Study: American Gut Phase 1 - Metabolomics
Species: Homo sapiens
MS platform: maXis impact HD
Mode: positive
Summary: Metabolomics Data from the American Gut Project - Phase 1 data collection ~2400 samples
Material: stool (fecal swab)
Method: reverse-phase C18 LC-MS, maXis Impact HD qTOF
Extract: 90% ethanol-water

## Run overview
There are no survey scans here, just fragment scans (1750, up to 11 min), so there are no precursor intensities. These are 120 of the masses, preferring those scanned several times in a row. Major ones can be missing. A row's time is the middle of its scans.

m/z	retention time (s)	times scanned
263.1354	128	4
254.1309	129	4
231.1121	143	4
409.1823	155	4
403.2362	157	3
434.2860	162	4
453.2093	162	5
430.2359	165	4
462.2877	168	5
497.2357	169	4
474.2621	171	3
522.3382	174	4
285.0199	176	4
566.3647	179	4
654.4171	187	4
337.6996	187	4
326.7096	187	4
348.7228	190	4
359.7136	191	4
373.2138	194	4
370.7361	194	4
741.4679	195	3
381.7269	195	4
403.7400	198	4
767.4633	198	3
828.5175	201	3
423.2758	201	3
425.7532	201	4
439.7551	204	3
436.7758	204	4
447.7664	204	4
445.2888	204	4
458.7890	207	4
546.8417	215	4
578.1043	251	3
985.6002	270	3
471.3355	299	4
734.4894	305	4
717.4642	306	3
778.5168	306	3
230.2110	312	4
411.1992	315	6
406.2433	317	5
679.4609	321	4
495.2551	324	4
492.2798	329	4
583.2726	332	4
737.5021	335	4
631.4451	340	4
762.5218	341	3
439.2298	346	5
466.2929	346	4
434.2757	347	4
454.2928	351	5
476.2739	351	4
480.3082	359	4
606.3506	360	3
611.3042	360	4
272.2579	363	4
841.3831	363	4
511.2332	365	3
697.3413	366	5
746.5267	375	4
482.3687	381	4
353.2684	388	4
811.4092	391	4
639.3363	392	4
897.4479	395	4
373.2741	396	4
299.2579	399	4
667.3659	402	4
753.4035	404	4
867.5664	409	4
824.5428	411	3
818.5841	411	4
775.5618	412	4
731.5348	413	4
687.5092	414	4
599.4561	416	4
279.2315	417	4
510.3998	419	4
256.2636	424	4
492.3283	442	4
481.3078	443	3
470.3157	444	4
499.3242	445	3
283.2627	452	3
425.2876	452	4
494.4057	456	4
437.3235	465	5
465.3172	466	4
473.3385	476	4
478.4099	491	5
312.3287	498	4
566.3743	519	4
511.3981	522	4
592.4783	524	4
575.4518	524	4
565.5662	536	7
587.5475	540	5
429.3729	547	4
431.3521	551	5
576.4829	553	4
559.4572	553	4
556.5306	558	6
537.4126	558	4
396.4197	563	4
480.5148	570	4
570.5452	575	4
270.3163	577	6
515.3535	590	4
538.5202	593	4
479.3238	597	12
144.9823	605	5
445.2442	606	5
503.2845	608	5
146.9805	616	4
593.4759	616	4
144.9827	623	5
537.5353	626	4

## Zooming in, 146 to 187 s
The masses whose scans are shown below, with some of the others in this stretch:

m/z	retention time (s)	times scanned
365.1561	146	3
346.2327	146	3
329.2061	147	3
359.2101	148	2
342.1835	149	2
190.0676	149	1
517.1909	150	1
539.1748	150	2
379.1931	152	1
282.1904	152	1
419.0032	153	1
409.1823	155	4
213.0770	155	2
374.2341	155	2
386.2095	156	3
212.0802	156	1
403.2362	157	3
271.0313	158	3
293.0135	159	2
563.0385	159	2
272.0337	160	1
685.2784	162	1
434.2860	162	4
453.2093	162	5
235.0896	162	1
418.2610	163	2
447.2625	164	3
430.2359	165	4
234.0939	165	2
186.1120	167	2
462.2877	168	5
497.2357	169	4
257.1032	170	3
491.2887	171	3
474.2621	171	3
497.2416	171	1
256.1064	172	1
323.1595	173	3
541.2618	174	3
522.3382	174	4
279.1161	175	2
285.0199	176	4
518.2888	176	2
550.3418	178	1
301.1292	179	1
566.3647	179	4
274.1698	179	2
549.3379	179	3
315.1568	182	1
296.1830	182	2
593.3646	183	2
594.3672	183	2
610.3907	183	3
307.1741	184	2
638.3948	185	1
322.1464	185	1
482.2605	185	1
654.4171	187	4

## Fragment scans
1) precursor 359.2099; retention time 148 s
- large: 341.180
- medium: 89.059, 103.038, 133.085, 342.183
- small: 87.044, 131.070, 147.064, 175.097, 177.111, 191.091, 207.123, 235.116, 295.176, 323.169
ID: Likely magnesium adduct ion: MgC17H35O4S+.

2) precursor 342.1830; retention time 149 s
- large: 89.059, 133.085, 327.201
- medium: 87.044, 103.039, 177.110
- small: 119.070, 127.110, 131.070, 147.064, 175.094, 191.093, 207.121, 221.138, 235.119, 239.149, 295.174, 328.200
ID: Likely magnesium adduct ion: MgC18H28N3S+.

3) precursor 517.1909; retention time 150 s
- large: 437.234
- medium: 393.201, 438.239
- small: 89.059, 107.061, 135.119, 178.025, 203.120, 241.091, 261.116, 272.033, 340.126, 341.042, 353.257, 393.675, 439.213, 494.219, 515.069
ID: Precursor loses SO3 to 437.234. Fragments with one fitting formula: 89.059 C4H9O2+.

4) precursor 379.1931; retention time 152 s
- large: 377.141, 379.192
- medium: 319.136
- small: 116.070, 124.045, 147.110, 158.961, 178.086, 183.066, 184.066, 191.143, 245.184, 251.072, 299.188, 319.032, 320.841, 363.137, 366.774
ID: Ion formula probably C15H32NaO9+. Another ion of the same compound would help confirm this.

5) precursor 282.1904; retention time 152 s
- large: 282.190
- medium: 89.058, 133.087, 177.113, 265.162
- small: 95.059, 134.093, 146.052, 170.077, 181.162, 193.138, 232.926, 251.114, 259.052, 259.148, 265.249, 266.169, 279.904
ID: The ion is C12H28NO6+. A better scan would help confirm this.

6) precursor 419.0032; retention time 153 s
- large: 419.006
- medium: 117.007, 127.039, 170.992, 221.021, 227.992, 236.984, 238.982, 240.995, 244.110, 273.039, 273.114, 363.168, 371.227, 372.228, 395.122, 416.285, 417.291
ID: Fragments with one fitting formula: 127.039 C6H7O3+.

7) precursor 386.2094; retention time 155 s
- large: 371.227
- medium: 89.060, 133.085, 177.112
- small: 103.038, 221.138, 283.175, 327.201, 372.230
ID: Likely magnesium adduct ion: MgC13H34N2O9+. A better scan would help confirm this.

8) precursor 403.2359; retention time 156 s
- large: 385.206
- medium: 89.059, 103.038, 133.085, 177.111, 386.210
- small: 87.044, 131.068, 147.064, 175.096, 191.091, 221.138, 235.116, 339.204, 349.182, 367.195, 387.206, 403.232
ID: Likely magnesium adduct ion: MgC14H36N4O6Na+.

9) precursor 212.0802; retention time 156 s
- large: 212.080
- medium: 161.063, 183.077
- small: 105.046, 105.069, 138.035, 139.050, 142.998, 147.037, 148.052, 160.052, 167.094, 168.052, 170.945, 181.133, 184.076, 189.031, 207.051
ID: Fragments with one fitting formula: 139.050 C6H7N2O2+, 105.069 C8H9+.

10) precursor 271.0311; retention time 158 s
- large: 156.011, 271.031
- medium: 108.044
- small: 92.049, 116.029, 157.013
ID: C9H10N4O2S2, seen as [M+H]+. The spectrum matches sulfamethizole, Cc1nnc(NS(=O)(=O)c2ccc(N)cc2)s1 (MSI level 2).
Peak assignments:
- 92.049: C6H6N+ (piece *c1ccc(N)cc1)
- 108.044: C6H6NO+
- 156.011: C6H6NO2S+ (piece *S(=O)(=O)c1ccc(N)cc1)
- 271.031: C9H11N4O2S2+ precursor

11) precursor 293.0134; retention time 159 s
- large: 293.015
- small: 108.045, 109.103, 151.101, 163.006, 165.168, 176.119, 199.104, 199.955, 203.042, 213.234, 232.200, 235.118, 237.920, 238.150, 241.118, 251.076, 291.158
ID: Comes out with scan 10, and the two masses fit one molecule, C9H10N4O2S2, as [M+H]+ there and [M+Na]+ here. That would make the ion C9H10N4NaO2S2+.

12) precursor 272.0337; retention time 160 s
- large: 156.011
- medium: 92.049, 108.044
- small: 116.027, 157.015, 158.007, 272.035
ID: Ion formula probably C9H11N4O2S2+. What was isolated is the M+1 isotope of that ion.

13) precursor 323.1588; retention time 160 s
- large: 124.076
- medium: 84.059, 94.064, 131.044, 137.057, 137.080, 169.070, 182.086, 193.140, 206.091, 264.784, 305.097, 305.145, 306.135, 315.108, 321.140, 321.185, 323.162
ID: Ion formula probably C16H23N2O5+. A better scan would help confirm this.

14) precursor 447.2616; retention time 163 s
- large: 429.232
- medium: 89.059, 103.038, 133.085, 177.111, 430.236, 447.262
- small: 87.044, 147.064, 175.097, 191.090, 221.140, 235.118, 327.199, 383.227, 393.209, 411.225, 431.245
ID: Fragments with one fitting formula: 103.038 C4H7O3+, 89.059 C4H9O2+, 87.044 C4H7O2+. Commonly read as 89.059 (polyethylene glycol unit), though other structures fit.

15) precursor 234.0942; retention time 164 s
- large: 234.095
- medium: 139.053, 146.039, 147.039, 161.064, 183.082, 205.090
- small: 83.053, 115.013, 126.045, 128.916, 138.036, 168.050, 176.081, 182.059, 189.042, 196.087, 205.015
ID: Unknown.

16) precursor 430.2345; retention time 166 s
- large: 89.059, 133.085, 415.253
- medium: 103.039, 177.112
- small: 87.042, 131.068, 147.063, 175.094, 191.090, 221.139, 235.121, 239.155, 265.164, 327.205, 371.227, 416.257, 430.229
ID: Fragments with one fitting formula: 103.039 C4H7O3+, 89.059 C4H9O2+. Commonly read as 89.059 (polyethylene glycol unit), though other structures fit.

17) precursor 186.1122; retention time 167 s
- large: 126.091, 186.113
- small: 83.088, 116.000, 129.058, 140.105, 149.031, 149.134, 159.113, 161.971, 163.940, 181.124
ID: Ion C9H16NO3+, likely [M+H]+ of C9H15NO3; structure open.
Peak assignments:
- 126.091: C7H12NO+ loss of C2H4O2
- 186.113: C9H16NO3+ precursor

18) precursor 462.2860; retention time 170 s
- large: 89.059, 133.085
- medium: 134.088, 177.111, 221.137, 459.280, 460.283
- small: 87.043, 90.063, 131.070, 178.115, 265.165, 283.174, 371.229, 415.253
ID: Fragments with one fitting formula: 89.059 C4H9O2+, 87.043 C4H7O2+. Commonly read as 89.059 (polyethylene glycol unit), though other structures fit.

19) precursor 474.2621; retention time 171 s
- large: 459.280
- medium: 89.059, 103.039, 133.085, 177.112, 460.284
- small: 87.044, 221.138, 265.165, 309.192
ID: Fragments with one fitting formula: 103.039 C4H7O3+, 89.059 C4H9O2+. Commonly read as 89.059 (polyethylene glycol unit), though other structures fit.

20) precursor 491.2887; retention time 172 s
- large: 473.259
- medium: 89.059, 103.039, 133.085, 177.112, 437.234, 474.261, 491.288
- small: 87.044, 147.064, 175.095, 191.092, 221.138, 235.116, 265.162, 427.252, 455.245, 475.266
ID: Ion formula probably C28H44O5P+. The call may need more than this one scan.

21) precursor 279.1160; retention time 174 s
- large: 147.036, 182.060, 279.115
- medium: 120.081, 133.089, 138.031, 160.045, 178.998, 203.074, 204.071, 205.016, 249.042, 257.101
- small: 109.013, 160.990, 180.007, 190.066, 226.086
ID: Fragments with one fitting formula: 120.081 C8H10N+. Commonly read as 120.081 (phenylalanine immonium), though other structures fit.

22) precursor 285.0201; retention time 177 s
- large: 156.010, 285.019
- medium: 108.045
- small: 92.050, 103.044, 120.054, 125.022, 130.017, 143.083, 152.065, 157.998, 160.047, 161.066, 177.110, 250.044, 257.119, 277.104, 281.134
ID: [M+H]+ of C10H9ClN4O2S; best candidate, uncertain: Sulfachloropyridazine, Nc1ccc(S(=O)(=O)Nc2ccc(Cl)nn2)cc1. Class: Benzene and substituted derivatives.
Possible structures for C10H9ClN4O2S [M+H]+ (probability):
- Sulfachloropyridazine, Nc1ccc(S(=O)(=O)Nc2ccc(Cl)nn2)cc1, p=58%
- Sulfaclozine, Nc1ccc(S(=O)(=O)Nc2cncc(Cl)n2)cc1, p=36%
- sulfachlorpyrazine, Nc1ccc(S(=O)(=O)Nc2cnc(Cl)cn2)cc1, p=4%
- none of these, p=2%
Peak assignments:
- 130.017: C4H5ClN3+
- 156.010: C4H4N4OS+•
- 285.019: C10H10ClN4O2S+ precursor

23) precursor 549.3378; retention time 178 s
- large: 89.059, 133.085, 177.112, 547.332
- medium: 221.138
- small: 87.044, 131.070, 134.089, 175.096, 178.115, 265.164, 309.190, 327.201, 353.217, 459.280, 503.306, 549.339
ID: Fragments with one fitting formula: 89.059 C4H9O2+, 87.044 C4H7O2+. Commonly read as 89.059 (polyethylene glycol unit), though other structures fit.

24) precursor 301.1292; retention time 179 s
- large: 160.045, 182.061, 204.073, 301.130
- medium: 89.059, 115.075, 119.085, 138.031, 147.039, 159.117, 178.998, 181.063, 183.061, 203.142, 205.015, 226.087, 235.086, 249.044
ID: Fragments with one fitting formula: 119.085 C9H11+, 89.059 C4H9O2+. Commonly read as 89.059 (polyethylene glycol unit), though other structures fit.

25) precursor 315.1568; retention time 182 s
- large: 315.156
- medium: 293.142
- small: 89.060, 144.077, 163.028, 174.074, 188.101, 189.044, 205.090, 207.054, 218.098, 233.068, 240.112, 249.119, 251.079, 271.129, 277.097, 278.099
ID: Fragments with one fitting formula: 89.060 C4H9O2+. Commonly read as 89.060 (polyethylene glycol unit), though other structures fit.

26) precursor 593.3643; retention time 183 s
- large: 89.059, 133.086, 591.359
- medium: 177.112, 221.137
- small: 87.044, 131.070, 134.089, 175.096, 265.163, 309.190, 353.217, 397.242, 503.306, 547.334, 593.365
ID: Fragments with one fitting formula: 89.059 C4H9O2+, 87.044 C4H7O2+. Commonly read as 89.059 (polyethylene glycol unit), though other structures fit.

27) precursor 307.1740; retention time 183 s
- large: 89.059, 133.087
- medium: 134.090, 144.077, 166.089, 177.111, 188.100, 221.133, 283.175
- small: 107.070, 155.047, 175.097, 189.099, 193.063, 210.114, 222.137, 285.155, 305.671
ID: Fragments with one fitting formula: 107.070 C4H11O3+, 89.059 C4H9O2+. Commonly read as 89.059 (polyethylene glycol unit), though other structures fit.

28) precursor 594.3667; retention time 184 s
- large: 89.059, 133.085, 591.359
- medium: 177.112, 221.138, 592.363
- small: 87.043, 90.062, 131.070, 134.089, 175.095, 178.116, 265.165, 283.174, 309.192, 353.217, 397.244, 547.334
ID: Ion C25H56NO14+, likely [M+NH4]+ of C25H52O14; structure open. Class: Organooxygen compounds.
Possible structures for C25H52O14 [M+NH4]+ (probability):
- OCCOCCOCCOCCOCCOCCOCCOCCOCCOCCOCCOCCOCO (in silico), p=8%
- OCCOCCOCCOCCOCCOCCOCCOCCOCCOCCOCCOCC(O)CO (in silico), p=5%
- none of these, p=87%
Peak assignments:
- 87.043: C4H7O2+
- 89.059: C4H9O2+
- 131.070: C6H11O3+
- 175.095: C8H15O4+
- 265.165: C12H25O6+
- 283.174: C12H27O7+
- 309.192: C14H29O7+
- 547.334: C24H51O13+ loss of CH5NO

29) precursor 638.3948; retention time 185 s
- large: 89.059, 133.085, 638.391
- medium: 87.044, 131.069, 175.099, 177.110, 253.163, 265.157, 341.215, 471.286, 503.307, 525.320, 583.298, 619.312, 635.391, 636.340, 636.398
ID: Ion formula probably C27H60NO15+. A better scan would help confirm this.
Peak assignments:
- 87.044: C4H7O2+
- 89.059: C4H9O2+
- 131.069: C6H11O3+
- 175.099: C11H13NO+•
- 253.163: C11H25O6+
- 265.157: C19H21O+
- 341.215: C15H33O8+
- 503.307: C22H47O12+
- 638.391: C27H60NO15+ precursor

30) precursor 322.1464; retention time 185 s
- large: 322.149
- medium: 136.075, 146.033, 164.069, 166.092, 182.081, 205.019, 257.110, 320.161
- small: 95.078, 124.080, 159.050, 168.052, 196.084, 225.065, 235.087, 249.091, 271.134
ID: Unassigned.

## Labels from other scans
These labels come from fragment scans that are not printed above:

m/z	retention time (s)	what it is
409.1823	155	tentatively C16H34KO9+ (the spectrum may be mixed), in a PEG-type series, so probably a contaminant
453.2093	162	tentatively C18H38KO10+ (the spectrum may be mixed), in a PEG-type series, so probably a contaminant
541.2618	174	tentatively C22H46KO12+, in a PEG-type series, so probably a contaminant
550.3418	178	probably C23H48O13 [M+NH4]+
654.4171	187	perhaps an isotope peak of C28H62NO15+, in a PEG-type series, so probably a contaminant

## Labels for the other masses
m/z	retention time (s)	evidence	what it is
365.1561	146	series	likely a PEG-type polymer or detergent, in a series with steps of C2H4O
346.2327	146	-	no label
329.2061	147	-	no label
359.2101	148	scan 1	probably a magnesium adduct ion, in a PEG-type series, so probably a contaminant
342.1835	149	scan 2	probably a magnesium adduct ion, in a PEG-type series, so probably a contaminant
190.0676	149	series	likely a PEG-type polymer or detergent, in a series with steps of C2H4O
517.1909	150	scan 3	no label
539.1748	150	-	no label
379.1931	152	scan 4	tentatively C15H32NaO9+
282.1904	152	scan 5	probably C12H28NO6+
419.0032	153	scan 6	no label
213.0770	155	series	likely a PEG-type polymer or detergent, in a series with steps of C2H4O
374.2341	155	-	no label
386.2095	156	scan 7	probably a magnesium adduct ion, in a PEG-type series, so probably a contaminant
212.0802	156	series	likely a PEG-type polymer or detergent, in a series with steps of C2H4O
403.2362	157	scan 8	probably a magnesium adduct ion, in a PEG-type series, so probably a contaminant
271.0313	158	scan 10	putatively sulfamethizole, C9H10N4O2S2 [M+H]+, often an added standard
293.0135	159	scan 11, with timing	probably [M+Na]+ of the molecule that gives 271.0313 (putatively sulfamethizole), often an added standard
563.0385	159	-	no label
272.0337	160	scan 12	perhaps an isotope peak of C9H11N4O2S2+
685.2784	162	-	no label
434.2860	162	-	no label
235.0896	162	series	likely a PEG-type polymer or detergent, in a series with steps of C2H4O
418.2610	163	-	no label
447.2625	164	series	likely a PEG-type polymer or detergent, in a series with steps of C2H4O
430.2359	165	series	likely a PEG-type polymer or detergent, in a series with steps of C2H4O
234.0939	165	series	likely a PEG-type polymer or detergent, in a series with steps of C2H4O
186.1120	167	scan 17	probably C9H15NO3 [M+H]+
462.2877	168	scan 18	no label
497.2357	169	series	likely a PEG-type polymer or detergent, in a series with steps of C2H4O
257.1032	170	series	likely a PEG-type polymer or detergent, in a series with steps of C2H4O
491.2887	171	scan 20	tentatively C28H44O5P+, in a PEG-type series, so probably a contaminant
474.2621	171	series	likely a PEG-type polymer or detergent, in a series with steps of C2H4O
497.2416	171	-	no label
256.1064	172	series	likely a PEG-type polymer or detergent, in a series with steps of C2H4O
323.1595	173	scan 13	tentatively C16H23N2O5+
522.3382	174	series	likely a PEG-type polymer or detergent, in a series with steps of C2H4O
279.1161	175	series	likely a PEG-type polymer or detergent, in a series with steps of C2H4O
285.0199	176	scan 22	tentatively Sulfachloropyridazine, C10H9ClN4O2S [M+H]+, often an added standard
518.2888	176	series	likely a PEG-type polymer or detergent, in a series with steps of C2H4O
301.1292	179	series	likely a PEG-type polymer or detergent, in a series with steps of C2H4O
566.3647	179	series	likely a PEG-type polymer or detergent, in a series with steps of C2H4O
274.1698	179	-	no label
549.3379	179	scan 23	no label
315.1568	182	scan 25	no label
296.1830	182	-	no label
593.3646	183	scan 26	no label
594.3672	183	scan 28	probably C25H52O14 [M+NH4]+
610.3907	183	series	likely a PEG-type polymer or detergent, in a series with steps of C2H4O
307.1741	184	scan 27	no label
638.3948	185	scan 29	tentatively C27H60NO15+
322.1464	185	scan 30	no label
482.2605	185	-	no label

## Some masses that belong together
- At 158 s, 2 masses probably come from one molecule, putatively sulfamethizole (C9H10N4O2S2), often an added standard: 271.0313 [M+H]+ and 293.0135 [M+Na]+.